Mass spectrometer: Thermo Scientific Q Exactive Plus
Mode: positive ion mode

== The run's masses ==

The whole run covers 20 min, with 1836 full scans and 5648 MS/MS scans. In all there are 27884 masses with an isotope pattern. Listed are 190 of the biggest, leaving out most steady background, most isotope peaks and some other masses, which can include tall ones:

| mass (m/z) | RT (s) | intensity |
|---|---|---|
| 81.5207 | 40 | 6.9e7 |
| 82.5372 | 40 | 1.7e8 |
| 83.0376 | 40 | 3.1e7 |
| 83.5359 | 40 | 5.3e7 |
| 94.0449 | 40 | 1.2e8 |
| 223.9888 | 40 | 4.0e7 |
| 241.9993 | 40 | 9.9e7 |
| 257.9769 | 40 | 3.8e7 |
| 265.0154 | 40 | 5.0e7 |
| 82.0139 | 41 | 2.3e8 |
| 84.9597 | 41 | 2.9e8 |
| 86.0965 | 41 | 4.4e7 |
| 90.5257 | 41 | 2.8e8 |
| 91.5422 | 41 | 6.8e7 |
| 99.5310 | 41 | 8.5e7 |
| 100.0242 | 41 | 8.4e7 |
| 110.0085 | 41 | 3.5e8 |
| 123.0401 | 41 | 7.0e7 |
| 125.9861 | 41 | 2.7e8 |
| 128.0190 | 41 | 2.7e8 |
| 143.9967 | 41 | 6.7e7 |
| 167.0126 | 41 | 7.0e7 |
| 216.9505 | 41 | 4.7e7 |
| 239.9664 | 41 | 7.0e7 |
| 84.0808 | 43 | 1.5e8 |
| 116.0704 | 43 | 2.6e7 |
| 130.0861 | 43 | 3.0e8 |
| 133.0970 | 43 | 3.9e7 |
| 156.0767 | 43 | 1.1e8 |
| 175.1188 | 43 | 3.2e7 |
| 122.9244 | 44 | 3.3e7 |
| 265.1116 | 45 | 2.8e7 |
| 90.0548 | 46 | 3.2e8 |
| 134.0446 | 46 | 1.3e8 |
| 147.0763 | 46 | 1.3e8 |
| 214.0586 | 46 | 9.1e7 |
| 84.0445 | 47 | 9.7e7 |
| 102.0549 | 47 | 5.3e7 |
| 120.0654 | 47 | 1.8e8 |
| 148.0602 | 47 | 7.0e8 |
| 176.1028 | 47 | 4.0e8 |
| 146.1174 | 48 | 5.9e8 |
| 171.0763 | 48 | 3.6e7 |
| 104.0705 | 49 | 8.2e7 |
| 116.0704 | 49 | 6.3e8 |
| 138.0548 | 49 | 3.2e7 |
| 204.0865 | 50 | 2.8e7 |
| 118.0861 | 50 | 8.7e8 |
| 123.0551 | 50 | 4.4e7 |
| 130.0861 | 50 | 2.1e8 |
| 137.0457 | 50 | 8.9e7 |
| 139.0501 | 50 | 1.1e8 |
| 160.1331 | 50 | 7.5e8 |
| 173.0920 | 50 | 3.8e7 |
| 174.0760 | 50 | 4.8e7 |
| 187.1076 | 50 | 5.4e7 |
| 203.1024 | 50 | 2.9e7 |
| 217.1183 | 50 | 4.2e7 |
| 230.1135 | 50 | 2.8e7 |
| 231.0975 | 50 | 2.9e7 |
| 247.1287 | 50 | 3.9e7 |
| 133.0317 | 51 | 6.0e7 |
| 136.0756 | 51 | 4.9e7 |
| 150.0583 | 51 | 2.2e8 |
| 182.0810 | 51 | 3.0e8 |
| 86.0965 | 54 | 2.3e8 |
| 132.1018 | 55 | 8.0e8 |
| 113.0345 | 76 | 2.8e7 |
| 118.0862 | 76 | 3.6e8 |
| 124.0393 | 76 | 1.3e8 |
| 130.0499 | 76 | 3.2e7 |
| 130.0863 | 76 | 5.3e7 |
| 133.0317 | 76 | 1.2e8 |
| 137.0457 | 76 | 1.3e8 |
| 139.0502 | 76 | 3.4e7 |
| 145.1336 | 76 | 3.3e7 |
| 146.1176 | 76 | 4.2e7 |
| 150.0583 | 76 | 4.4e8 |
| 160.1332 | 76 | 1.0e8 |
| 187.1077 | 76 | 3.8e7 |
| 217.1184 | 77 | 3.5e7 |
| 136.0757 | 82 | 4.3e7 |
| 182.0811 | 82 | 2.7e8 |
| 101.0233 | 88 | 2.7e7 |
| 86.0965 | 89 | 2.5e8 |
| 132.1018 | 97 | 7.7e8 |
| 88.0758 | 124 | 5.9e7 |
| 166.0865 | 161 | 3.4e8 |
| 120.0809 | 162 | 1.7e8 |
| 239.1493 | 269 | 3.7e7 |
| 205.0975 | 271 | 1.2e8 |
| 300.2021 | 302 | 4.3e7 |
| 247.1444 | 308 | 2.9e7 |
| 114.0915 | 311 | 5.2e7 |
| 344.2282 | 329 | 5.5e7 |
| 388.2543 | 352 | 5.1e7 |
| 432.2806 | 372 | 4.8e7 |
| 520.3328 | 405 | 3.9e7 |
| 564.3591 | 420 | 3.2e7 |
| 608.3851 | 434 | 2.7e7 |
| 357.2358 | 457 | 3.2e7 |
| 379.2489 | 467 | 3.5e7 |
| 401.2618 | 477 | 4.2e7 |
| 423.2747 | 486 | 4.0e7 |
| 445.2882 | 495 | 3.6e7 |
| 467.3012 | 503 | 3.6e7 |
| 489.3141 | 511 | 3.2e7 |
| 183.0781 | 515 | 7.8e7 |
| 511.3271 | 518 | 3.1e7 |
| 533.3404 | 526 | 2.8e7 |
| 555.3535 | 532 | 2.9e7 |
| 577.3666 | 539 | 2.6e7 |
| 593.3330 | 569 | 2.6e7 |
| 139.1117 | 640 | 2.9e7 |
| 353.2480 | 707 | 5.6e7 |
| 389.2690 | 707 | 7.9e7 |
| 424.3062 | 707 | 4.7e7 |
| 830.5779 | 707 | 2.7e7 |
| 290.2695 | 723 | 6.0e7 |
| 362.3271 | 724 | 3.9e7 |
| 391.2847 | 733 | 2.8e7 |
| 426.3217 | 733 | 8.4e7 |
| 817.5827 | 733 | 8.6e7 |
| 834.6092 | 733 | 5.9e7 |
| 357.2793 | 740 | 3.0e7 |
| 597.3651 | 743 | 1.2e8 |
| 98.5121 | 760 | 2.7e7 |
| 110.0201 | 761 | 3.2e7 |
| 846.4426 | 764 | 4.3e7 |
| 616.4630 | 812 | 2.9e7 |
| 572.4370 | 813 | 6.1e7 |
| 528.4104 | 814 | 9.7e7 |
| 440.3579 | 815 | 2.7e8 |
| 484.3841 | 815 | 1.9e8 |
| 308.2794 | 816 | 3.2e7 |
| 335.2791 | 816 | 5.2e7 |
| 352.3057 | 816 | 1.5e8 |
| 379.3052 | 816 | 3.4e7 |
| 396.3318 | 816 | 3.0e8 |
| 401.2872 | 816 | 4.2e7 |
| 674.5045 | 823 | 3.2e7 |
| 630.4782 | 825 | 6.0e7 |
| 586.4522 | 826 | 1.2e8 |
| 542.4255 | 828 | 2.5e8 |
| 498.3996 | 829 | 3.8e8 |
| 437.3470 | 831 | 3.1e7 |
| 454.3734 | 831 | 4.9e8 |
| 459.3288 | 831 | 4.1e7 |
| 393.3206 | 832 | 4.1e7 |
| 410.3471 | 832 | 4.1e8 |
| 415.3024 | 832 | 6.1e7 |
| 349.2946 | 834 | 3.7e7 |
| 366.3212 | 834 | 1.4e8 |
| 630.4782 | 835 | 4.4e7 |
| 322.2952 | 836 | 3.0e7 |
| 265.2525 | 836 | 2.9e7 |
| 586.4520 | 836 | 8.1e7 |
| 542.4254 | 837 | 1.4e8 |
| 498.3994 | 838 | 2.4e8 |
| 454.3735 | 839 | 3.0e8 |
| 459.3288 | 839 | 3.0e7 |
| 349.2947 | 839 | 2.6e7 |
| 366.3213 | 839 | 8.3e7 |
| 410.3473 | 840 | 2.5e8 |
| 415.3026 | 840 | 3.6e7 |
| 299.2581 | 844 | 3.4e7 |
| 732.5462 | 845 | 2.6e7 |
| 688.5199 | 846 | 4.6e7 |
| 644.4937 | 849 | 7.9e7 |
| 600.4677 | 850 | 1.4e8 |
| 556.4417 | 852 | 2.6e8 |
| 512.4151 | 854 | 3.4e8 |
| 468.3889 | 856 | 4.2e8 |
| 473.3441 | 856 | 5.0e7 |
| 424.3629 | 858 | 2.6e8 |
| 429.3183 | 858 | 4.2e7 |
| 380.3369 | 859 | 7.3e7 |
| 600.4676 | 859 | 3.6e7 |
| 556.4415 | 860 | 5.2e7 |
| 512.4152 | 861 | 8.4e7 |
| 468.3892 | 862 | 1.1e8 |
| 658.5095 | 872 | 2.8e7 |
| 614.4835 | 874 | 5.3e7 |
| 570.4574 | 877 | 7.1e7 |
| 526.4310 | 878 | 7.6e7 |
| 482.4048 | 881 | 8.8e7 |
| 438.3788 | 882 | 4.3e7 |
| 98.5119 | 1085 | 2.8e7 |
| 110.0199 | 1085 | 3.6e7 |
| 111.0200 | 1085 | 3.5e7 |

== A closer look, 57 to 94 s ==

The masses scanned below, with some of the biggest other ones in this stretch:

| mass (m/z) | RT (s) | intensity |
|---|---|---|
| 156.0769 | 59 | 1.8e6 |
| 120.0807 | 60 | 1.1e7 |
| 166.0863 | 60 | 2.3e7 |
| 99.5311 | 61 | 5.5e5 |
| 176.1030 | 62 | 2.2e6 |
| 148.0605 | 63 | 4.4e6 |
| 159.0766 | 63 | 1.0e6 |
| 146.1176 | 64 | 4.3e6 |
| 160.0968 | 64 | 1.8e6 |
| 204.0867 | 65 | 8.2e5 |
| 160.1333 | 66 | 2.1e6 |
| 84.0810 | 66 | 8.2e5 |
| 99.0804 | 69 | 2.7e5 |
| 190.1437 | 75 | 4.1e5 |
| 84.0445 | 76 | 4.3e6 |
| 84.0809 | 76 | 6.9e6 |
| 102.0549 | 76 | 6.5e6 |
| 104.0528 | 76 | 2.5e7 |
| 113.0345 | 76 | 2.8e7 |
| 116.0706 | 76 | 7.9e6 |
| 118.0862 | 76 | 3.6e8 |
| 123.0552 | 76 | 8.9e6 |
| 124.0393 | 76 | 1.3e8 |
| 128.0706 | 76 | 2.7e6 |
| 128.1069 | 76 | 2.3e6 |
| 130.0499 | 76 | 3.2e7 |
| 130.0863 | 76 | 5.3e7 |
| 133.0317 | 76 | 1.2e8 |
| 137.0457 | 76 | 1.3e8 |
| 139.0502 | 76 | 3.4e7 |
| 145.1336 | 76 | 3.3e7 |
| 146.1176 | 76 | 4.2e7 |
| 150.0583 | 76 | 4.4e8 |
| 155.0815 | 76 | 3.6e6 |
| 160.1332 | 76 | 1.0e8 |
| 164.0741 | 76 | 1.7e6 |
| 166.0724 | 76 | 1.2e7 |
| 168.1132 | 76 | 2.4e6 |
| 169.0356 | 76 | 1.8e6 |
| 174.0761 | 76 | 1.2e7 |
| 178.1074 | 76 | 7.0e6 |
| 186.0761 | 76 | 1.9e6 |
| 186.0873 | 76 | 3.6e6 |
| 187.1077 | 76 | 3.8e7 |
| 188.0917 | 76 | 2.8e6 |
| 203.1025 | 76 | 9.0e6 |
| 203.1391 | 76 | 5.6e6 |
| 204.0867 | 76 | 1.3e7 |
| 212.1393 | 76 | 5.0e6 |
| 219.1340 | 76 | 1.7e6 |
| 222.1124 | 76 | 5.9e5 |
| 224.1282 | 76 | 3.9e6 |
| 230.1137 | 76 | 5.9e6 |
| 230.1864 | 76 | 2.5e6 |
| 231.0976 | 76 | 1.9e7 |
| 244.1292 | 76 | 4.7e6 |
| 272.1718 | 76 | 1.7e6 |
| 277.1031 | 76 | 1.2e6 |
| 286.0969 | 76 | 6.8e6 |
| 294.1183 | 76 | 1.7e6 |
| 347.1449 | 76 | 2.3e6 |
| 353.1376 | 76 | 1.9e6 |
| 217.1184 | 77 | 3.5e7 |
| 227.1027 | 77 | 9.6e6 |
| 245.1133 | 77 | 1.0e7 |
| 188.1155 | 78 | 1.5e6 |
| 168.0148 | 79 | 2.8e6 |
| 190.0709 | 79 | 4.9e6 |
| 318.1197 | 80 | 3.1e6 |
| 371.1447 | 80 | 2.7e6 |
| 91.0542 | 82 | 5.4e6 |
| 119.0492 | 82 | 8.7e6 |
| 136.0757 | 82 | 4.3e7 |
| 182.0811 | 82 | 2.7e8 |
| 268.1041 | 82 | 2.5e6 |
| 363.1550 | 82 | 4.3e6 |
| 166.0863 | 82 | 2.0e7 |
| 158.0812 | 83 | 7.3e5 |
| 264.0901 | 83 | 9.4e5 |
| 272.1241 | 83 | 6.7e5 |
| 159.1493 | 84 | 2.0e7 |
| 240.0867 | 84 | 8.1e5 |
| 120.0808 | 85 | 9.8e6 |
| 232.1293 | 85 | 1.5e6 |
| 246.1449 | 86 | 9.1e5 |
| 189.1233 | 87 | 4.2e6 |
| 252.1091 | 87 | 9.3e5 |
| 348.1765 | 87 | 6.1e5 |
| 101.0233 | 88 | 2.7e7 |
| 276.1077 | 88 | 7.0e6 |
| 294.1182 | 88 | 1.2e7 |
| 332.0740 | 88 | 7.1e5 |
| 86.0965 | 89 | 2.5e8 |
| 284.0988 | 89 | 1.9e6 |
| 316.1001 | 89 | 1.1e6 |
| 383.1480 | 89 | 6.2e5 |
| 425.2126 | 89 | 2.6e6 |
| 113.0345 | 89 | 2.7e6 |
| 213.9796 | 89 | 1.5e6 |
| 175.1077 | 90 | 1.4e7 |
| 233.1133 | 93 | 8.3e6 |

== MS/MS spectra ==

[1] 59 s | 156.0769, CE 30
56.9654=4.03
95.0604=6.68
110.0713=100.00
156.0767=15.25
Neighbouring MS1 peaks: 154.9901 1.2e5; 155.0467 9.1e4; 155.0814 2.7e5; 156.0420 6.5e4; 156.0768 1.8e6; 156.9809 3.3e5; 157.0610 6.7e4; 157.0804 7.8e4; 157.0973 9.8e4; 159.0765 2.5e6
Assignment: [M+H]+ of C6H9N3O2: histidine, NC(Cc1c[nH]cn1)C(=O)O.
Structure candidates for C6H9N3O2 [M+H]+, most likely first: histidine, NC(Cc1c[nH]cn1)C(=O)O 0.90; something else 0.10
Assigned peaks: m/z 95.0604 C5H7N2+ (loss of CH3NO2); m/z 110.0713 C5H8N3+ histidine immonium; m/z 156.0767 precursor

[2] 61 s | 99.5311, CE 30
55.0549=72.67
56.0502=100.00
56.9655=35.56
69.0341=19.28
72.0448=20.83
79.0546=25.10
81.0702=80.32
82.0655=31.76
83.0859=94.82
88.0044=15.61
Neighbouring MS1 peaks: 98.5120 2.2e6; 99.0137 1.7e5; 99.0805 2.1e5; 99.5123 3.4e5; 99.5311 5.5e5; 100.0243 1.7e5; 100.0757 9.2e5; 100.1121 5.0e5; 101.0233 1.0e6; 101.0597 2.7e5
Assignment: Unknown. The spectrum may be mixed.

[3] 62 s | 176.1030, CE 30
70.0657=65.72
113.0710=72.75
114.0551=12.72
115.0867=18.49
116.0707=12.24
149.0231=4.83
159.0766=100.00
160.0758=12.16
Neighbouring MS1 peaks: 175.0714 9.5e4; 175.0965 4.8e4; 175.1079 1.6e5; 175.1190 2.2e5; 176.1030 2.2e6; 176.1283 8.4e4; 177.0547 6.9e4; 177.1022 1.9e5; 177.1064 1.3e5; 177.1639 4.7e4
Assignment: [M+H]+ of Citrulline (C6H13N3O3); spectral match. NC(=O)NCCCC(N)C(=O)O.
Assigned peaks: m/z 70.0657 C4H8N+ (loss of C2H6N2O3); m/z 113.0710 C5H9N2O+ (loss of CH5NO2); m/z 114.0551 C5H8NO2+ (loss of CH6N2O); m/z 115.0867 C5H11N2O+ (loss of CH3NO2); m/z 116.0707 C5H10NO2+ (loss of CH4N2O); m/z 159.0766 C6H11N2O3+ (loss of NH3)

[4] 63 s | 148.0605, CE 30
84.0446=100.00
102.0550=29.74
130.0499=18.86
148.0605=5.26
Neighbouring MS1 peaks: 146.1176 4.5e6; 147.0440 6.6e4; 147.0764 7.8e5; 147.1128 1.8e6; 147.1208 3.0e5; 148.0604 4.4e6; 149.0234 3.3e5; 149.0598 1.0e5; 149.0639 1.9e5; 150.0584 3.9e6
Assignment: [M+H]+ of glutamic acid (C5H9NO4); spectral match. NC(CCC(=O)O)C(=O)O.
Assigned peaks: m/z 84.0446 C4H6NO+ (loss of CH2O2 + H2O); m/z 102.0550 C4H8NO2+ (loss of CH2O2); m/z 130.0499 C5H8NO3+ (loss of H2O); m/z 148.0605 precursor

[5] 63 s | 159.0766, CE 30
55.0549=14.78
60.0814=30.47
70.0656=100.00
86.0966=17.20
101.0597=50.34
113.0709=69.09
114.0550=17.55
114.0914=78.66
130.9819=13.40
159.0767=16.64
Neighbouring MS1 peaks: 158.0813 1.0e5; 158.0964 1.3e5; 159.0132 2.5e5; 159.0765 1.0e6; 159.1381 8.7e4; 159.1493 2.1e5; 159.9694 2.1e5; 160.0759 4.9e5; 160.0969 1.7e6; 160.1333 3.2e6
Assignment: The ion is C6H11N2O3+.
Assigned peaks: m/z 55.0549 C4H7+ (loss of C2H4N2O3); m/z 60.0814 C3H10N+ (loss of C3HNO3); m/z 70.0656 C4H8N+ (loss of C2H3NO3); m/z 101.0597 C5H9O2+ (loss of CH2N2O); m/z 113.0709 C5H9N2O+ (loss of CH2O2); m/z 114.0550 C5H8NO2+ (loss of CH3NO); m/z 159.0767 precursor

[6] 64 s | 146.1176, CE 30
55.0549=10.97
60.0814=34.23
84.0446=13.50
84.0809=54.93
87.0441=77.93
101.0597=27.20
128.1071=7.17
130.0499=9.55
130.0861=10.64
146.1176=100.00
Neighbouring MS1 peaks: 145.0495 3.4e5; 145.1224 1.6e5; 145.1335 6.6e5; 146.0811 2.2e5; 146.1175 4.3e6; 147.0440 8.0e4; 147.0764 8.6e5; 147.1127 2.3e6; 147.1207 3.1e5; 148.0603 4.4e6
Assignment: The ion is C7H16NO2+.
Assigned peaks: m/z 55.0549 C4H7+ (loss of C3H9NO2); m/z 60.0814 C3H10N+ (loss of C4H6O2); m/z 84.0446 C4H6NO+; m/z 84.0809 C5H10N+ (loss of C2H6O2); m/z 87.0441 C4H7O2+ (loss of C3H9N); m/z 101.0597 C5H9O2+ (loss of C2H7N); m/z 128.1071 C7H14NO+ (loss of H2O); m/z 130.0861 C6H12NO2+ (loss of CH4); m/z 146.1176 precursor

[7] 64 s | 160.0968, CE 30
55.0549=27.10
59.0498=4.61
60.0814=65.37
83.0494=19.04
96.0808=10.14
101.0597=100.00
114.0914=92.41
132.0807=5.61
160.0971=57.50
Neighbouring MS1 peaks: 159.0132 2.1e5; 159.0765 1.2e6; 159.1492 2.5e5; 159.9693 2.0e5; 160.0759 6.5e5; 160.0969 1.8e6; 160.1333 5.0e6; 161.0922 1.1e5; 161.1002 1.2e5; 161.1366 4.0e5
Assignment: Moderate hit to C2:0 N-Acyl 5-aminovaleric acid, CC(=O)NCCCCC(=O)O; C7H13NO3 as [M+H]+. The formula is firmer than the structure.
Assigned peaks: m/z 55.0549 C4H7+ (loss of C3H7NO3); m/z 59.0498 C3H7O+ (loss of C4H7NO2); m/z 60.0814 C3H10N+ (loss of C4H4O3); m/z 83.0494 C5H7O+ (loss of C2H7NO2); m/z 101.0597 C5H9O2+ (loss of C2H5NO); m/z 114.0914 C6H12NO+ (loss of CH2O2); m/z 160.0971 precursor

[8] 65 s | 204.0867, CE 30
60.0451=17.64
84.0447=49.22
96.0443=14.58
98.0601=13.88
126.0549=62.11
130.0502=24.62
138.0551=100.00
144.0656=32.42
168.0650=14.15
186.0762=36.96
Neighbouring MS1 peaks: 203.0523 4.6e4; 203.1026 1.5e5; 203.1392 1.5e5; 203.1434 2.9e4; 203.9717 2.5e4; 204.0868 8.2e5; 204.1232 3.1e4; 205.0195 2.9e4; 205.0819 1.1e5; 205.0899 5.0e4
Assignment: Neutral formula C8H15NO6 ([M+H-H2O]+); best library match N-acetylglucosamine, SMILES CC(O)=NC1C(O)OC(CO)C(O)C1O.
Assigned peaks: m/z 60.0451 C2H6NO+ (loss of C6H8O4); m/z 84.0447 C4H6NO+ (loss of C4H8O4); m/z 96.0443 C5H6NO+ (loss of C3H8O4); m/z 98.0601 C5H8NO+ (loss of C3H6O4); m/z 126.0549 C6H8NO2+ (loss of C2H6O3); m/z 130.0502 C5H8NO3+ (loss of C3H6O2); m/z 138.0551 C7H8NO2+; m/z 144.0656 C6H10NO3+ (loss of C2H4O2); m/z 168.0650 C8H10NO3+ (loss of 2 H2O); m/z 186.0762 C8H12NO4+ (loss of H2O)

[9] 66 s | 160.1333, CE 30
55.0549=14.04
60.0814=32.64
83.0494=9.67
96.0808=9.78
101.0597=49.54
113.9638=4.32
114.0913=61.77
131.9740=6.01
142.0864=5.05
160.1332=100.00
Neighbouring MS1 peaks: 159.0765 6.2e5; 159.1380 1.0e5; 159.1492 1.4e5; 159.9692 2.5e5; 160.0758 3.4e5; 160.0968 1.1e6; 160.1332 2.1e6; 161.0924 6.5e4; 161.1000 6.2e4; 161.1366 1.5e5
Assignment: The ion is C8H18NO2+.
Assigned peaks: m/z 55.0549 C4H7+ (loss of C4H11NO2); m/z 60.0814 C3H10N+ (loss of C5H8O2); m/z 83.0494 C5H7O+; m/z 96.0808 C6H10N+; m/z 101.0597 C5H9O2+ (loss of C3H9N); m/z 114.0913 C6H12NO+ (loss of C2H6O); m/z 160.1332 precursor

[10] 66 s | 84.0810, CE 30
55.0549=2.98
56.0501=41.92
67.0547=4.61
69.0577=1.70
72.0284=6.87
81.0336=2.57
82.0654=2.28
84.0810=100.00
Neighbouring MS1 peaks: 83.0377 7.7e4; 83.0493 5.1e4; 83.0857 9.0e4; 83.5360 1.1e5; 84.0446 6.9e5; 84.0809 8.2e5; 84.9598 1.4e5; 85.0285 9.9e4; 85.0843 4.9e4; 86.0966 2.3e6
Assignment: The ion is C5H10N+. May be an in-source fragment.
Assigned peaks: m/z 55.0549 C4H7+ (loss of CH3N); m/z 56.0501 C3H6N+ (loss of C2H4); m/z 67.0547 C5H7+ (loss of NH3); m/z 84.0810 precursor

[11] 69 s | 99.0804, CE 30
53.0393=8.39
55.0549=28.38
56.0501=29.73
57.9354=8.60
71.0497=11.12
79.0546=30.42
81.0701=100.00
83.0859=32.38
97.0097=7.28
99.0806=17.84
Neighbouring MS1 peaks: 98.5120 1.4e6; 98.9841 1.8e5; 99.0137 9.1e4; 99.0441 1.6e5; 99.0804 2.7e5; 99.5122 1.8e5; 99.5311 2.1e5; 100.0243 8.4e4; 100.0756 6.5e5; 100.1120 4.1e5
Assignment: C6H11O+; most likely C6H10O as [M+H]+. No structure assigned.
Structure candidates for C6H10O [M+H]+, most likely first: Cyclohexanone, O=C1CCCCC1 0.35; 4-Hexenal, CC=CCCC=O 0.07; something else 0.58
Assigned peaks: m/z 53.0393 C4H5+ (loss of C2H6O); m/z 55.0549 C4H7+ (loss of C2H4O); m/z 71.0497 C4H7O+ (loss of C2H4); m/z 81.0701 C6H9+ (loss of H2O); m/z 99.0806 precursor

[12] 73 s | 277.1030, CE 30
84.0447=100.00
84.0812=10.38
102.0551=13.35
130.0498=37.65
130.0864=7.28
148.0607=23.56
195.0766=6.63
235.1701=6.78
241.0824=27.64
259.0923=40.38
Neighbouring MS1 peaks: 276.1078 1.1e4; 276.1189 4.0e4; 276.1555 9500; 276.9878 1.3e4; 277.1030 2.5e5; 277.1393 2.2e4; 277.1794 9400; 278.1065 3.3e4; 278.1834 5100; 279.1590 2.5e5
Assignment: C10H17N2O7+; most likely C10H16N2O7 as [M+H]+. No structure assigned. Likely class: Carboxylic acids and derivatives.
Structure candidates for C10H16N2O7 [M+H]+, most likely first: Glu-glu, NC(CCC(=O)O)C(=O)NC(CCC(=O)O)C(=O)O 0.19; .gamma.-Glutamyl-L-glutamic Acid, NC(CCC(=O)NC(CCC(=O)O)C(=O)O)C(=O)O 0.04; something else 0.77
Assigned peaks: m/z 84.0447 C4H6NO+ (loss of C6H11NO6); m/z 84.0812 C5H10N+ (loss of C5H7NO7); m/z 102.0551 C4H8NO2+ (loss of C6H9NO5); m/z 130.0498 C5H8NO3+ (loss of C5H9NO4); m/z 130.0864 C6H12NO2+ (loss of C4H5NO5); m/z 148.0607 C5H10NO4+ (loss of C5H7NO3); m/z 195.0766 C9H11N2O3+; m/z 241.0824 C10H13N2O5+ (loss of 2 H2O); m/z 259.0923 C10H15N2O6+ (loss of H2O)

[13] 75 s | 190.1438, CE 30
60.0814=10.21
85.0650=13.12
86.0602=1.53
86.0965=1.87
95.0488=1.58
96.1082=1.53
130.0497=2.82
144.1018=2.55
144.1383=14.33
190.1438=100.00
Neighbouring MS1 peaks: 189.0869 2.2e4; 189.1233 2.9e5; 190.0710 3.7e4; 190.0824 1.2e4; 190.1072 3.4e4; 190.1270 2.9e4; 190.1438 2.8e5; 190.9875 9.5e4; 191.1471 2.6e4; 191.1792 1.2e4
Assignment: The ion is C9H20NO3+.
Assigned peaks: m/z 60.0814 C3H10N+ (loss of C6H10O3); m/z 85.0650 C5H9O+ (loss of C4H11NO2); m/z 86.0602 C4H8NO+ (loss of C5H12O2); m/z 86.0965 C5H12N+ (loss of C4H8O3); m/z 95.0488 C6H7O+; m/z 144.1018 C7H14NO2+ (loss of C2H6O); m/z 144.1383 C8H18NO+ (loss of CH2O2); m/z 190.1438 precursor

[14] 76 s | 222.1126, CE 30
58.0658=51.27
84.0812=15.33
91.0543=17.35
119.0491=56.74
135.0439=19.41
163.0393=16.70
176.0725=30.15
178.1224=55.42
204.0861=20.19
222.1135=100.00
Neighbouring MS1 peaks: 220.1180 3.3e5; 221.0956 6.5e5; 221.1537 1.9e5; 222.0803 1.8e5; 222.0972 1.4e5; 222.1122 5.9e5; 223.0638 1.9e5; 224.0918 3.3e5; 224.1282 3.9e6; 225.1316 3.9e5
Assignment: The ion is C12H16NO3+.
Assigned peaks: m/z 58.0658 C3H8N+ (loss of C9H8O3); m/z 84.0812 C5H10N+ (loss of C7H6O3); m/z 91.0543 C7H7+ (loss of C5H9NO3); m/z 119.0491 C8H7O+ (loss of C4H9NO2); m/z 135.0439 C8H7O2+ (loss of C4H9NO); m/z 163.0393 C9H7O3+ (loss of C3H9N); m/z 178.1224 C11H16NO+ (loss of CO2); m/z 222.1135 precursor

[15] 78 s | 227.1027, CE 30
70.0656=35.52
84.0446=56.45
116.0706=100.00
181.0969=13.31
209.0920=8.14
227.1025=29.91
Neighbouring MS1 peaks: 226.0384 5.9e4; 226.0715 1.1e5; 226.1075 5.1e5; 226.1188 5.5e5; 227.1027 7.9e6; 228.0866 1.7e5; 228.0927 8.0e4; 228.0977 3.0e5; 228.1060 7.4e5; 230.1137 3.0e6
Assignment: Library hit: PyroGlu-Pro; C10H14N2O4; [M+H]+; C1CC(C(=O)O)N(C(=O)C2CCC(=O)N2)C1.
Assigned peaks: m/z 70.0656 C4H8N+ pyrrolinium (proline/pyrrolidine immonium); m/z 84.0446 C4H6NO+ (loss of C6H9NO3); m/z 116.0706 C5H10NO2+ (loss of C5H5NO2); m/z 181.0969 C9H13N2O2+ (loss of CH2O2); m/z 209.0920 C10H13N2O3+ (loss of H2O); m/z 227.1025 precursor

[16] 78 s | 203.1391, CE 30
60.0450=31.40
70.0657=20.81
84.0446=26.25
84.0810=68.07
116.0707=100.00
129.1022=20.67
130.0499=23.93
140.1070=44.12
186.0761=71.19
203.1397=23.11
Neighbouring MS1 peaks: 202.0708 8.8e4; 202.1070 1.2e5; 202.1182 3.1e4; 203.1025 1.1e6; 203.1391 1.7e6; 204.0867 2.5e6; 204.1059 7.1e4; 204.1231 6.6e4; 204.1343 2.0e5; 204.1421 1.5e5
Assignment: The ion is C9H19N2O3+.
Assigned peaks: m/z 60.0450 C2H6NO+ (loss of C7H13NO2); m/z 70.0657 C4H8N+ (loss of C5H11NO3); m/z 84.0446 C4H6NO+ (loss of C5H13NO2); m/z 84.0810 C5H10N+ (loss of C4H9NO3); m/z 116.0707 C5H10NO2+ (loss of C4H9NO); m/z 129.1022 C6H13N2O+ (loss of C3H6O2); m/z 130.0499 C5H8NO3+ (loss of C4H11N); m/z 140.1070 C8H14NO+ (loss of CH5NO2); m/z 203.1397 precursor

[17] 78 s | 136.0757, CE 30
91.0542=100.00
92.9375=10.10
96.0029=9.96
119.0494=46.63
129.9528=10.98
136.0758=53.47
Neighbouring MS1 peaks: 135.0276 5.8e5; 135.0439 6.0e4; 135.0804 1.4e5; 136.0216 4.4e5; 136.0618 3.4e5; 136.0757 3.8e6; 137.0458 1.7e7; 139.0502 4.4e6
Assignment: The ion is C8H10NO+.
Assigned peaks: m/z 91.0542 C7H7+ (loss of CH3NO); m/z 119.0494 C8H7O+ (loss of NH3); m/z 136.0758 precursor

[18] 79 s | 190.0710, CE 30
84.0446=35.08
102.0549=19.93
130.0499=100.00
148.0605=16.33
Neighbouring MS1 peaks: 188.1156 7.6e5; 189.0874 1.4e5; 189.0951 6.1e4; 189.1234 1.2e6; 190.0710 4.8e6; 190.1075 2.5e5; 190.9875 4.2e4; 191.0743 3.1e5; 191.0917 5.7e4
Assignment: Putatively N-acetyl-dl-glutamic acid (C7H11NO5, [M+H]+): C(CC(NC(C)=O)C(=O)O)C(=O)O.
Assigned peaks: m/z 84.0446 C4H6NO+ (loss of C3H6O4); m/z 102.0549 C4H8NO2+ (loss of C3H4O3); m/z 130.0499 C5H8NO3+ (loss of C2H4O2); m/z 148.0605 C5H10NO4+ (loss of C2H2O)

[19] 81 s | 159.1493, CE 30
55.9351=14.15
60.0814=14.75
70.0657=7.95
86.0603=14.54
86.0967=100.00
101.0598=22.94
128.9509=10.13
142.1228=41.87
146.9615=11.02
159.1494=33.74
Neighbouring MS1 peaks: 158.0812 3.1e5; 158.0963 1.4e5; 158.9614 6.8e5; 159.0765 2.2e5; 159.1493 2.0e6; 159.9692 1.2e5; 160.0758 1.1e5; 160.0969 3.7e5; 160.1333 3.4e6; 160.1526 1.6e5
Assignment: Level 3: C8H18N2O | [M+H]+ | C3:0 Cadaverine or isomer | CCC(=O)NCCCCCN.
Assigned peaks: m/z 60.0814 C3H10N+ (loss of C5H9NO); m/z 70.0657 C4H8N+ (loss of C4H11NO); m/z 86.0603 C4H8NO+ (loss of C4H11N); m/z 86.0967 C5H12N+ (loss of C3H7NO); m/z 142.1228 C8H16NO+ (loss of NH3); m/z 159.1494 precursor

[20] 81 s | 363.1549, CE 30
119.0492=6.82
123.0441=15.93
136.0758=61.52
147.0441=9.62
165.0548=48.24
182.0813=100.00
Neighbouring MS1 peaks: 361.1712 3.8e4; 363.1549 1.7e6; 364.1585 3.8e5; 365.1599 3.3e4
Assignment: The ion is C18H23N2O6+.
Assigned peaks: m/z 119.0492 C8H7O+; m/z 123.0441 C7H7O2+; m/z 136.0758 C8H10NO+; m/z 147.0441 C9H7O2+; m/z 165.0548 C9H9O3+ (loss of C9H14N2O3); m/z 182.0813 C9H12NO3+ (loss of C9H11NO3)

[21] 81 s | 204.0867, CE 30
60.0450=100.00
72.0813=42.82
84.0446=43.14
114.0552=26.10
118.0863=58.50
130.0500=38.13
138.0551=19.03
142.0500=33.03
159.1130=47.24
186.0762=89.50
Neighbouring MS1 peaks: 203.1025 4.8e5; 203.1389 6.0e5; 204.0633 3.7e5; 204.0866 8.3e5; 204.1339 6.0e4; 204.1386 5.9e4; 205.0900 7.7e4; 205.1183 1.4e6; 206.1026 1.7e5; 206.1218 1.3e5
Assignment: The ion is C8H14NO5+.
Assigned peaks: m/z 60.0450 C2H6NO+ (loss of C6H8O4); m/z 72.0813 C4H10N+ (loss of C4H4O5); m/z 84.0446 C4H6NO+ (loss of C4H8O4); m/z 114.0552 C5H8NO2+ (loss of C3H6O3); m/z 118.0863 C5H12NO2+ (loss of C3H2O3); m/z 130.0500 C5H8NO3+ (loss of C3H6O2); m/z 138.0551 C7H8NO2+; m/z 142.0500 C6H8NO3+ (loss of C2H6O2); m/z 186.0762 C8H12NO4+ (loss of H2O)

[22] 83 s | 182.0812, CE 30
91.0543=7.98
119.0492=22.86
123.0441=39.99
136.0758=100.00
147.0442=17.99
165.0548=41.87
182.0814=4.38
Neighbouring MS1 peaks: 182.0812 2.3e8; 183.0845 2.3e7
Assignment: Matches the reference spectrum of Tyrosine. Formula C9H11NO3, ion [M+H]+, structure NC(Cc1ccc(O)cc1)C(=O)O.
Assigned peaks: m/z 91.0543 C7H7+ (loss of C2H5NO3); m/z 119.0492 C8H7O+ (loss of CH5NO2); m/z 123.0441 C7H7O2+ (loss of C2H5NO); m/z 136.0758 C8H10NO+ (loss of CH2O2); m/z 147.0442 C9H7O2+ (loss of H2O + NH3); m/z 165.0548 C9H9O3+ (loss of NH3); m/z 182.0814 precursor

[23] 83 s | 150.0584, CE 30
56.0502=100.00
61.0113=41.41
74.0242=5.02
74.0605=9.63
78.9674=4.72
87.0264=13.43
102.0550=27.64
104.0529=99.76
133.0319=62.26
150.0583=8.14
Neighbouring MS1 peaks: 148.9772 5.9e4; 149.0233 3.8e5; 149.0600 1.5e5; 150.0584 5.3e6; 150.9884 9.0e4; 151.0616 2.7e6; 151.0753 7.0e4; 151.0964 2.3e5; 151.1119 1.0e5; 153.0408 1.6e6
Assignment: [M+H]+, C5H11NO2S, CSCCC(N)C(=O)O, Methionine [level 2].
Assigned peaks: m/z 56.0502 C3H6N+ (loss of C2H6O2S); m/z 61.0113 C2H5S+ (loss of C3H7NO2); m/z 74.0242 C2H4NO2+ (loss of C3H8S); m/z 74.0605 C3H8NO+ (loss of C2H4OS); m/z 87.0264 C4H7S+ (loss of CH5NO2); m/z 102.0550 C4H8NO2+ (loss of CH4S); m/z 104.0529 C4H10NS+ (loss of CH2O2); m/z 133.0319 C5H9O2S+ (loss of NH3); m/z 150.0583 precursor

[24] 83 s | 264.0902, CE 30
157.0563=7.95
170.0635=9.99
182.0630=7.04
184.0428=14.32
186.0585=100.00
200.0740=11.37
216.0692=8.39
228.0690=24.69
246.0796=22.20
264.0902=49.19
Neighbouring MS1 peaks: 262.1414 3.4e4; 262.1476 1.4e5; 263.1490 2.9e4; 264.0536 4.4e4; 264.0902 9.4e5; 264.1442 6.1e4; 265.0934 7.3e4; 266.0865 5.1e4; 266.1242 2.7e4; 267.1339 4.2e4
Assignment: C10H18NO5S+; most likely C10H17NO5S as [M+H]+. No structure assigned. Likely class: Azoles.
Assigned peaks: m/z 170.0635 C8H12NOS+ (loss of C2H6O4); m/z 182.0630 C9H12NOS+; m/z 184.0428 C8H10NO2S+; m/z 186.0585 C8H12NO2S+ (loss of C2H6O3); m/z 200.0740 C9H14NO2S+ (loss of CH2O2 + H2O); m/z 216.0692 C9H14NO3S+ (loss of CH4O2); m/z 228.0690 C10H14NO3S+ (loss of 2 H2O); m/z 246.0796 C10H16NO4S+ (loss of H2O); m/z 264.0902 precursor

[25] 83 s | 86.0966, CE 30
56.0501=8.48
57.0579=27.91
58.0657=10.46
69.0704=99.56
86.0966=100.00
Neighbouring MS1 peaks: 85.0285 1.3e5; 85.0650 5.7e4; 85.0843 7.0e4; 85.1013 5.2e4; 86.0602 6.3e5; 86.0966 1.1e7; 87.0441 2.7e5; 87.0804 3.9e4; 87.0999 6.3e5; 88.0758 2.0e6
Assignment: The ion is C5H12N+.
Assigned peaks: m/z 56.0501 C3H6N+ (loss of C2H6); m/z 58.0657 C3H8N+ (loss of C2H4); m/z 69.0704 C5H9+ (loss of NH3); m/z 86.0966 precursor

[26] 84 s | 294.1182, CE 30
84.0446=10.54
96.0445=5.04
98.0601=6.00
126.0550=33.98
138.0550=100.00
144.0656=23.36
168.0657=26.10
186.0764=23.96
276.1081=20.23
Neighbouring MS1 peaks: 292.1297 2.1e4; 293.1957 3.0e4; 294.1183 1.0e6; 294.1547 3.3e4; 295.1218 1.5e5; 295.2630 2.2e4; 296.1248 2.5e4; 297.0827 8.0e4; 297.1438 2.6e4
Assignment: [M+H]+ of N-Acetylmuramic Acid (C11H19NO8); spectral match. C1(CO)OC(O)C(NC(C)=O)C(OC(C)C(=O)O)C1O.
Assigned peaks: m/z 84.0446 C4H6NO+; m/z 96.0445 C5H6NO+ (loss of C6H14O7); m/z 98.0601 C5H8NO+ (loss of C6H12O7); m/z 126.0550 C6H8NO2+ (loss of C5H12O6); m/z 138.0550 C7H8NO2+; m/z 144.0656 C6H10NO3+ (loss of C5H10O5); m/z 168.0657 C8H10NO3+; m/z 186.0764 C8H12NO4+ (loss of C3H8O4); m/z 276.1081 C11H18NO7+ (loss of H2O)

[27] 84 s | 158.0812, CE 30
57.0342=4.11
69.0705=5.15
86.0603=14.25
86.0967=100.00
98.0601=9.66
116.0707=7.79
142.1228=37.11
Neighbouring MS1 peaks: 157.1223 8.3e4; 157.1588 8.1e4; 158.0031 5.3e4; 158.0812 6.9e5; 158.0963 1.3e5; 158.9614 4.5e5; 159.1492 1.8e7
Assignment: The ion is C7H12NO3+.
Assigned peaks: m/z 57.0342 C3H5O+ (loss of C4H7NO2); m/z 69.0705 C5H9+ (loss of C2H3NO3); m/z 86.0603 C4H8NO+ (loss of C3H4O2); m/z 86.0967 C5H12N+ (loss of C2O3); m/z 98.0601 C5H8NO+ (loss of C2H4O2); m/z 116.0707 C5H10NO2+ (loss of C2H2O)

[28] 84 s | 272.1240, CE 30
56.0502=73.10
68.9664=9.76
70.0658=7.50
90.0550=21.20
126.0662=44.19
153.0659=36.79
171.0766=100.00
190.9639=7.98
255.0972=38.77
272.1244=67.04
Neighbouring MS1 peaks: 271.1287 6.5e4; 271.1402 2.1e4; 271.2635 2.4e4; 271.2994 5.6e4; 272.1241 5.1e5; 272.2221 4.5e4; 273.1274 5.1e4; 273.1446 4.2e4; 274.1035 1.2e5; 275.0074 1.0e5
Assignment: Ion formula probably C11H18N3O5+.
Assigned peaks: m/z 56.0502 C3H6N+; m/z 70.0658 C4H8N+; m/z 90.0550 C3H8NO2+ (loss of C8H10N2O3); m/z 126.0662 C5H8N3O+ (loss of C6H10O4); m/z 153.0659 C7H9N2O2+ (loss of C4H9NO3); m/z 171.0766 C7H11N2O3+ (loss of C4H7NO2); m/z 255.0972 C11H15N2O5+ (loss of NH3); m/z 272.1244 precursor

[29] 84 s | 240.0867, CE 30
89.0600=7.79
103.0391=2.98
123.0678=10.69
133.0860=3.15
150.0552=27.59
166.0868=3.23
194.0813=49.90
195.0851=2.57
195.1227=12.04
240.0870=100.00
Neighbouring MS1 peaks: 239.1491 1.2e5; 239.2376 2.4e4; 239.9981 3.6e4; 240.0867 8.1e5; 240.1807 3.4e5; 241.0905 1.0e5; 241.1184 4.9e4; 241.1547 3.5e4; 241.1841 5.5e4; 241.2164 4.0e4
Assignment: C11H14NO5+; most likely C11H13NO5 as [M+H]+. No structure assigned.
Assigned peaks: m/z 89.0600 C4H9O2+ (loss of C7H5NO3); m/z 103.0391 C4H7O3+ (loss of C7H7NO2); m/z 123.0678 C7H9NO+•; m/z 150.0552 C8H8NO2+ (loss of C3H6O3); m/z 166.0868 C9H12NO2+ (loss of C2H2O3); m/z 194.0813 C10H12NO3+ (loss of CH2O2); m/z 240.0870 precursor

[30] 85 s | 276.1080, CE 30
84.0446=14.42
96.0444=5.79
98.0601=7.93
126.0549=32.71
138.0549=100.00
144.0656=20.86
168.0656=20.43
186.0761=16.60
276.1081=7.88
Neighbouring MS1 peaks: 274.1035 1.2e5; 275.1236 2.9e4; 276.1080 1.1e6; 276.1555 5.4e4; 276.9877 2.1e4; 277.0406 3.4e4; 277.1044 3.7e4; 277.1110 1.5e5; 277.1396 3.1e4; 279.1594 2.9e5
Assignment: Appears at about the same time as scan 26, and the two masses fit one molecule, C11H19NO8, as [M+H]+ there and [M+H-H2O]+ here. So this ion is probably C11H18NO7+.
Assigned peaks: m/z 84.0446 C4H6NO+ (loss of C7H12O6); m/z 96.0444 C5H6NO+ (loss of C6H12O6); m/z 98.0601 C5H8NO+ (loss of C6H10O6); m/z 126.0549 C6H8NO2+ (loss of C5H10O5); m/z 138.0549 C7H8NO2+ (loss of C4H10O5); m/z 144.0656 C6H10NO3+ (loss of C5H8O4); m/z 168.0656 C8H10NO3+ (loss of C3H8O4); m/z 186.0761 C8H12NO4+ (loss of C3H6O3); m/z 276.1081 precursor

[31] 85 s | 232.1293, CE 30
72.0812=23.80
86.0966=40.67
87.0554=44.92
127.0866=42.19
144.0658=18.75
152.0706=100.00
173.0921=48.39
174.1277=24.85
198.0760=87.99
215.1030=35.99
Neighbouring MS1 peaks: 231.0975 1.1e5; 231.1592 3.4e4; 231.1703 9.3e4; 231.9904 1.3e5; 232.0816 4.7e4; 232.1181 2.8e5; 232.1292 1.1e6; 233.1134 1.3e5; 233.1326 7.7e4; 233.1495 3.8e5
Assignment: C9H18N3O4+; most likely C9H17N3O4 as [M+H]+. No structure assigned.
Structure candidates for C9H17N3O4 [M+H]+, most likely first: Asn-Val, CC(C)C(NC(=O)C(N)CC(N)=O)C(=O)O 0.32; something else 0.68
Assigned peaks: m/z 72.0812 C4H10N+ (loss of C5H8N2O4); m/z 86.0966 C5H12N+ (loss of C4H6N2O4); m/z 87.0554 C3H7N2O+ (loss of C6H11NO3); m/z 127.0866 C6H11N2O+ (loss of C3H7NO3); m/z 144.0658 C6H10NO3+ (loss of C3H8N2O); m/z 152.0706 C8H10NO2+; m/z 173.0921 C7H13N2O3+ (loss of C2H5NO); m/z 215.1030 C9H15N2O4+ (loss of NH3)

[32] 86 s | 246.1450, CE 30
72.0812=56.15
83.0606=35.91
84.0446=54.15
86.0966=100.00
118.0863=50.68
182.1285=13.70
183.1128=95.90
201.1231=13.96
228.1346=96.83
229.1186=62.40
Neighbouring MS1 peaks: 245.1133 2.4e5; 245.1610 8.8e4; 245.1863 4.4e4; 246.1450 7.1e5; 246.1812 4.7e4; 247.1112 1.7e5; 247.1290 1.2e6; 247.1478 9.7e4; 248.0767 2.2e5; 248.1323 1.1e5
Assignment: The ion is C10H20N3O4+.
Assigned peaks: m/z 72.0812 C4H10N+ (loss of C6H10N2O4); m/z 83.0606 C4H7N2+ (loss of C6H13NO4); m/z 84.0446 C4H6NO+ (loss of C6H14N2O3); m/z 86.0966 C5H12N+ (loss of C5H8N2O4); m/z 118.0863 C5H12NO2+ (loss of C5H8N2O2); m/z 182.1285 C9H16N3O+ (loss of CH2O2 + H2O); m/z 183.1128 C9H15N2O2+ (loss of CH5NO2); m/z 201.1231 C9H17N2O3+ (loss of CH3NO); m/z 228.1346 C10H18N3O3+ (loss of H2O); m/z 229.1186 C10H17N2O4+ (loss of NH3)

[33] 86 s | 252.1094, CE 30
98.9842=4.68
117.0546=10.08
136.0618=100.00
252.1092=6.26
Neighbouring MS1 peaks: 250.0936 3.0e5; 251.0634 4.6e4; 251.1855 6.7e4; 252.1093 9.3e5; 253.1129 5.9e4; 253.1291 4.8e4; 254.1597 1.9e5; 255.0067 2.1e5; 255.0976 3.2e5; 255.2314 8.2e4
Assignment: [M+H]+, C10H13N5O3, Nc1ncnc2c1ncn2C1CC(O)C(CO)O1, Deoxyadenosine [level 2] A positional isomer or stereoisomer could give the same spectrum.
Assigned peaks: m/z 117.0546 C5H9O3+ (loss of C5H5N5); m/z 136.0618 C5H6N5+ protonated adenine; m/z 252.1092 precursor

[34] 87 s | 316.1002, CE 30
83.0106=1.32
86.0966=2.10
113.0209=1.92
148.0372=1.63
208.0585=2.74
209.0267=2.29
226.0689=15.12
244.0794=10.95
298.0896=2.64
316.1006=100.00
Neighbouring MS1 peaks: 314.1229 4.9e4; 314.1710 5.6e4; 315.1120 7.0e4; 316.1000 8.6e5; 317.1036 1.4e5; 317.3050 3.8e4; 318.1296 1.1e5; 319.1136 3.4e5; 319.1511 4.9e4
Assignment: Elutes with scan 26, and the two masses fit one molecule, C11H19NO8, as [M+H]+ there and [M+Na]+ here. Putatively N-Acetylmuramic Acid (C11H19NO8, [M+Na]+): CC(=O)NC1C(O)OC(CO)C(O)C1OC(C)C(=O)O.
Assigned peaks: m/z 83.0106 C2H4NaO2+; m/z 113.0209 C3H6NaO3+; m/z 148.0372 C6H7NNaO2+ (loss of C5H12O6); m/z 208.0585 C8H11NNaO4+ (loss of C3H8O4); m/z 226.0689 C8H13NNaO5+ (loss of C3H6O3); m/z 244.0794 C8H15NNaO6+ (loss of C3H4O2); m/z 298.0896 C11H17NNaO7+ (loss of H2O); m/z 316.1006 precursor

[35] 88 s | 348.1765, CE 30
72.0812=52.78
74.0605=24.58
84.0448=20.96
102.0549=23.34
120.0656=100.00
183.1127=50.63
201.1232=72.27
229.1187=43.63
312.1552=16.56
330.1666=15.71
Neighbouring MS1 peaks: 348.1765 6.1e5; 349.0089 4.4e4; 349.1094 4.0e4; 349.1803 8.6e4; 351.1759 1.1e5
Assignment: C14H26N3O7+; most likely C14H25N3O7 as [M+H]+. No structure assigned.
Structure candidates for C14H25N3O7 [M+H]+, most likely first: Glu-Val-Thr, CC(C)C(NC(=O)C(N)CCC(=O)O)C(=O)NC(C(=O)O)C(C)O 0.46; something else 0.54
Assigned peaks: m/z 72.0812 C4H10N+; m/z 74.0605 C3H8NO+; m/z 84.0448 C4H6NO+; m/z 102.0549 C4H8NO2+; m/z 120.0656 C4H10NO3+; m/z 183.1127 C9H15N2O2+ (loss of C5H11NO5); m/z 201.1232 C9H17N2O3+ (loss of C5H9NO4); m/z 229.1187 C10H17N2O4+ (loss of C4H9NO3); m/z 312.1552 C14H22N3O5+ (loss of 2 H2O); m/z 330.1666 C14H24N3O6+ (loss of H2O)

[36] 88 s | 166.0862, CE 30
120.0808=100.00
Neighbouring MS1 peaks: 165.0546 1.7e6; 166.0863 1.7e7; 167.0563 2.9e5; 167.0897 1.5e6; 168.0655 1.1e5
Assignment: [M+H]+ of Phenylalanine (C9H11NO2); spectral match. NC(Cc1ccccc1)C(=O)O.
Assigned peaks: m/z 120.0808 C8H10N+ (loss of CH2O2)

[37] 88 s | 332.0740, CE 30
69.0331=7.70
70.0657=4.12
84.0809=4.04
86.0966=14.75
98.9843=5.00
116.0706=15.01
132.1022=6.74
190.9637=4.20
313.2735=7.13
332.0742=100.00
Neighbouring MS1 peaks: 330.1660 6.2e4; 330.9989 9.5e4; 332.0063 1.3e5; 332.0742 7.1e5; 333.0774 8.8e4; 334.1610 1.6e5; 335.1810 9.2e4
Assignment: Comes out with scan 26, and the two masses fit one molecule, C11H19NO8, as [M+H]+ there and [M+K]+ here. [M+K]+ of C11H19NO8; best candidate, uncertain: N-Acetylmuramic Acid, CC(=O)NC1C(O)OC(CO)C(O)C1OC(C)C(=O)O. This ion alone may not settle the call.
Assigned peaks: m/z 69.0331 C4H5O+; m/z 70.0657 C4H8N+; m/z 84.0809 C5H10N+; m/z 86.0966 C5H12N+; m/z 98.9843 C2H4KO2+; m/z 116.0706 C5H10NO2+; m/z 132.1022 C6H14NO2+ (loss of C5H5KO6); m/z 332.0742 precursor

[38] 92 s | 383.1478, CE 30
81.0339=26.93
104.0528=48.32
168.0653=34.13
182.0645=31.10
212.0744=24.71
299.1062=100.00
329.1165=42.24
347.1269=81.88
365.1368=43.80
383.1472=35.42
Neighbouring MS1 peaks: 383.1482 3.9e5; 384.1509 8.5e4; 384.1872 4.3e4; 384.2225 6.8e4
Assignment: C14H27N2O8S+; most likely C14H26N2O8S as [M+H]+. No structure assigned. Likely class: Carboxylic acids and derivatives.
Structure candidates for C14H26N2O8S [M+H]+, most likely first: CSCCC(NCC(=O)C(O)C(O)C(O)CO)C(=O)NC(C)C(=O)O (in silico) 0.09; CSCCC(NC(=O)C(C)NCC(=O)C(O)C(O)C(O)CO)C(=O)O (in silico) 0.03; something else 0.88
Assigned peaks: m/z 81.0339 C5H5O+; m/z 104.0528 C4H10NS+; m/z 168.0653 C8H10NO3+; m/z 182.0645 C9H12NOS+; m/z 299.1062 C13H19N2O4S+; m/z 329.1165 C14H21N2O5S+ (loss of 3 H2O); m/z 347.1269 C14H23N2O6S+ (loss of 2 H2O); m/z 365.1368 C14H25N2O7S+ (loss of H2O); m/z 383.1472 precursor

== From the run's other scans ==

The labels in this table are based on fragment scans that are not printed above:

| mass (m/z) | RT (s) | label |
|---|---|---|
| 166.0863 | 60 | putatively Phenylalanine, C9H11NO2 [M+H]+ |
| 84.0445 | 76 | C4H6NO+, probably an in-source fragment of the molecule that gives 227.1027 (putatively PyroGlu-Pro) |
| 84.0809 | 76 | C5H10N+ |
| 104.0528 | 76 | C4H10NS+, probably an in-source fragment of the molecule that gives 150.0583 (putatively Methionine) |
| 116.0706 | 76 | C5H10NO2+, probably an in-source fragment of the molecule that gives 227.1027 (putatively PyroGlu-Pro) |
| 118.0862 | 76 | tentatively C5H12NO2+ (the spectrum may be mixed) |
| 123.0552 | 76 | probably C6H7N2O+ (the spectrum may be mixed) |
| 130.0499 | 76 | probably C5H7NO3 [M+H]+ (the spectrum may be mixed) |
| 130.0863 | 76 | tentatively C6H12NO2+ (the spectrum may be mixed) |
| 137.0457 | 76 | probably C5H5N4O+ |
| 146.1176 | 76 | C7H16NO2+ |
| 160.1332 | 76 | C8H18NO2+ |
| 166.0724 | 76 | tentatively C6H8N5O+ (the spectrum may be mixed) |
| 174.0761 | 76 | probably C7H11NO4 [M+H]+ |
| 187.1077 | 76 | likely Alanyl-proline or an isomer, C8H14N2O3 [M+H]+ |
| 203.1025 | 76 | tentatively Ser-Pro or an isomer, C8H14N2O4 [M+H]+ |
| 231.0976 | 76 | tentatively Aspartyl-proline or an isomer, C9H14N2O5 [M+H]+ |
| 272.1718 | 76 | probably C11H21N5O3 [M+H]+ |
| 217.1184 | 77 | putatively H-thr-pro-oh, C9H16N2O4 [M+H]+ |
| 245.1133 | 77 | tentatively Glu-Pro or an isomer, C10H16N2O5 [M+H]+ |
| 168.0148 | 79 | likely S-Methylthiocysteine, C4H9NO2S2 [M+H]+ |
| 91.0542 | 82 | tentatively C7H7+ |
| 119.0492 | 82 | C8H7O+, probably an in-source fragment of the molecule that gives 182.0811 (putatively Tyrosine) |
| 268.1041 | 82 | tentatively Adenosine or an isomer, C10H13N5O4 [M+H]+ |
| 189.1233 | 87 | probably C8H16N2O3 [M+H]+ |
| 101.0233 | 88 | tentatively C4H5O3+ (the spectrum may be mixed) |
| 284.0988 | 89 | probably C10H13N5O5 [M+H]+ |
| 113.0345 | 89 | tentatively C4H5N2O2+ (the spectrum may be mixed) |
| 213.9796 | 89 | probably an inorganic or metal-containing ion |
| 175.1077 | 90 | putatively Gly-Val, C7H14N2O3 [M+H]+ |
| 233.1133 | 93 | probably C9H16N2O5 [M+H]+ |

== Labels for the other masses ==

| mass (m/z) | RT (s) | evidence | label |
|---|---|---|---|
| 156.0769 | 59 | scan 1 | histidine, C6H9N3O2 [M+H]+ |
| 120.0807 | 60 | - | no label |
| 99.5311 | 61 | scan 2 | no label |
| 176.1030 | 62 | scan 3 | putatively Citrulline, C6H13N3O3 [M+H]+ |
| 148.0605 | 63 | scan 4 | putatively glutamic acid, C5H9NO4 [M+H]+ |
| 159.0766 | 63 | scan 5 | C6H11N2O3+ |
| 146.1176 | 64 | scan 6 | C7H16NO2+ |
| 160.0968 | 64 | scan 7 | tentatively C2:0 N-Acyl 5-aminovaleric acid or an isomer, C7H13NO3 [M+H]+ |
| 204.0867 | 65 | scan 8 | putatively N-acetylglucosamine, C8H15NO6 [M+H-H2O]+ |
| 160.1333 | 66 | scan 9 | C8H18NO2+ |
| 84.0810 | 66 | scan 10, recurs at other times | C5H10N+ (perhaps background, or a peak's tail) |
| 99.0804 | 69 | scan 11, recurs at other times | probably C6H10O [M+H]+ (perhaps background, or a peak's tail) |
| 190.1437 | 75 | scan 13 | C9H20NO3+ |
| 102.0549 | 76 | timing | probably an in-source fragment of the molecule that gives 150.0583 (putatively Methionine) |
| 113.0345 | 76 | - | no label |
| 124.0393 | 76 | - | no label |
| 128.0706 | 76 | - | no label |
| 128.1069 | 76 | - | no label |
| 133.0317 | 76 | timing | probably [M+H-NH3]+ of the molecule that gives 150.0583 (putatively Methionine) |
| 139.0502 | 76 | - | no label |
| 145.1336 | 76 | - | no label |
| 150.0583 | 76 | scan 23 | putatively Methionine, C5H11NO2S [M+H]+ |
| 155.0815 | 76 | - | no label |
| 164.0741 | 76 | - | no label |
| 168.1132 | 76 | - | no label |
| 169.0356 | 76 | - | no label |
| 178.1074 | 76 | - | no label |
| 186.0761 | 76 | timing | probably [M+H-NH3]+ of the molecule that gives 203.1025 (tentatively Ser-Pro or an isomer) |
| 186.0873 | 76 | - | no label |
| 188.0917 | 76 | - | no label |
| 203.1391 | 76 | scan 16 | C9H19N2O3+ |
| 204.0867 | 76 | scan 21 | C8H14NO5+ |
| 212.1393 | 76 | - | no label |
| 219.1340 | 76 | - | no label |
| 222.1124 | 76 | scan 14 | C12H16NO3+ |
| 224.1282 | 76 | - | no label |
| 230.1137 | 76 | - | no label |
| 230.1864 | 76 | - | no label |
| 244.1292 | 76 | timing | probably [M+NH4]+ of the molecule that gives 227.1027 (putatively PyroGlu-Pro) |
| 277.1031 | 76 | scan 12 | probably C10H16N2O7 [M+H]+ |
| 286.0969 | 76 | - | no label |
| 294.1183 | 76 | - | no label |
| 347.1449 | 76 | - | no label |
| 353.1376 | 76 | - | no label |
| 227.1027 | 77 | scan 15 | putatively PyroGlu-Pro, C10H14N2O4 [M+H]+ |
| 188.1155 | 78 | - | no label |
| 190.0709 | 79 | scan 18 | putatively N-acetyl-dl-glutamic acid, C7H11NO5 [M+H]+ |
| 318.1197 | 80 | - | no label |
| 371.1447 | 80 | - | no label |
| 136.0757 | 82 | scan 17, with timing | C8H10NO+, probably an in-source fragment of the molecule that gives 182.0811 (putatively Tyrosine) |
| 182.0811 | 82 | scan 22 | putatively Tyrosine, C9H11NO3 [M+H]+ |
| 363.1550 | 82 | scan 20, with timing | probably [2M+H]+ of the molecule that gives 182.0811 (putatively Tyrosine) |
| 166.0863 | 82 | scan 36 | putatively Phenylalanine, C9H11NO2 [M+H]+ |
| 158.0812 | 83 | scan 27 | C7H12NO3+ |
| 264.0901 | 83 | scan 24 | probably C10H17NO5S [M+H]+ |
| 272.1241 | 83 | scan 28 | tentatively C11H18N3O5+ |
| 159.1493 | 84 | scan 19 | tentatively C3:0 Cadaverine or an isomer, C8H18N2O [M+H]+ |
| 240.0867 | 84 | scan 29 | probably C11H13NO5 [M+H]+ |
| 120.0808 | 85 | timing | probably an in-source fragment of the molecule that gives 166.0863 (putatively Phenylalanine) |
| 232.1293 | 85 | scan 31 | probably C9H17N3O4 [M+H]+ |
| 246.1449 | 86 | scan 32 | C10H20N3O4+ |
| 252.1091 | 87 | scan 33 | putatively Deoxyadenosine, C10H13N5O3 [M+H]+ |
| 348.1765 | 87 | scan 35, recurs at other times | probably C14H25N3O7 [M+H]+ (perhaps background, or a peak's tail) |
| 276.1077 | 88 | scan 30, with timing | probably [M+H-H2O]+ of the molecule that gives 294.1182 (putatively N-Acetylmuramic Acid) |
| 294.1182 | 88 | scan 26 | putatively N-Acetylmuramic Acid, C11H19NO8 [M+H]+ |
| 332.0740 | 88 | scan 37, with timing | probably [M+K]+ of the molecule that gives 294.1182 (putatively N-Acetylmuramic Acid) |
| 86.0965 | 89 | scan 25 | C5H12N+ |
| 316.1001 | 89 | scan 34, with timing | probably [M+Na]+ of the molecule that gives 294.1182 (putatively N-Acetylmuramic Acid) |
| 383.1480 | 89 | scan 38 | probably C14H26N2O8S [M+H]+ |
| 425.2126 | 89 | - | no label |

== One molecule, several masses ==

- At 76 s, 4 masses probably come from one molecule, putatively Methionine (C5H11NO2S): 150.0583 [M+H]+, 133.0317 [M+H-NH3]+, 102.0549 fragment and 104.0528 fragment.
- At 76 s, 2 masses probably come from one molecule, tentatively Ser-Pro or an isomer (C8H14N2O4): 203.1025 [M+H]+ and 186.0761 [M+H-NH3]+.
- At 77 s, 4 masses probably come from one molecule, putatively PyroGlu-Pro (C10H14N2O4): 227.1027 [M+H]+, 244.1292 [M+NH4]+, 84.0445 fragment and 116.0706 fragment.
- At 82 s, 4 masses probably come from one molecule, putatively Tyrosine (C9H11NO3): 182.0811 [M+H]+, 363.1550 [2M+H]+, 119.0492 fragment and 136.0757 fragment.
- At 82 s, 2 masses probably come from one molecule, putatively Phenylalanine (C9H11NO2): 166.0863 [M+H]+ and 120.0808 fragment.
- At 88 s, 4 masses probably come from one molecule, putatively N-Acetylmuramic Acid (C11H19NO8): 294.1182 [M+H]+, 316.1001 [M+Na]+, 332.0740 [M+K]+ and 276.1077 [M+H-H2O]+.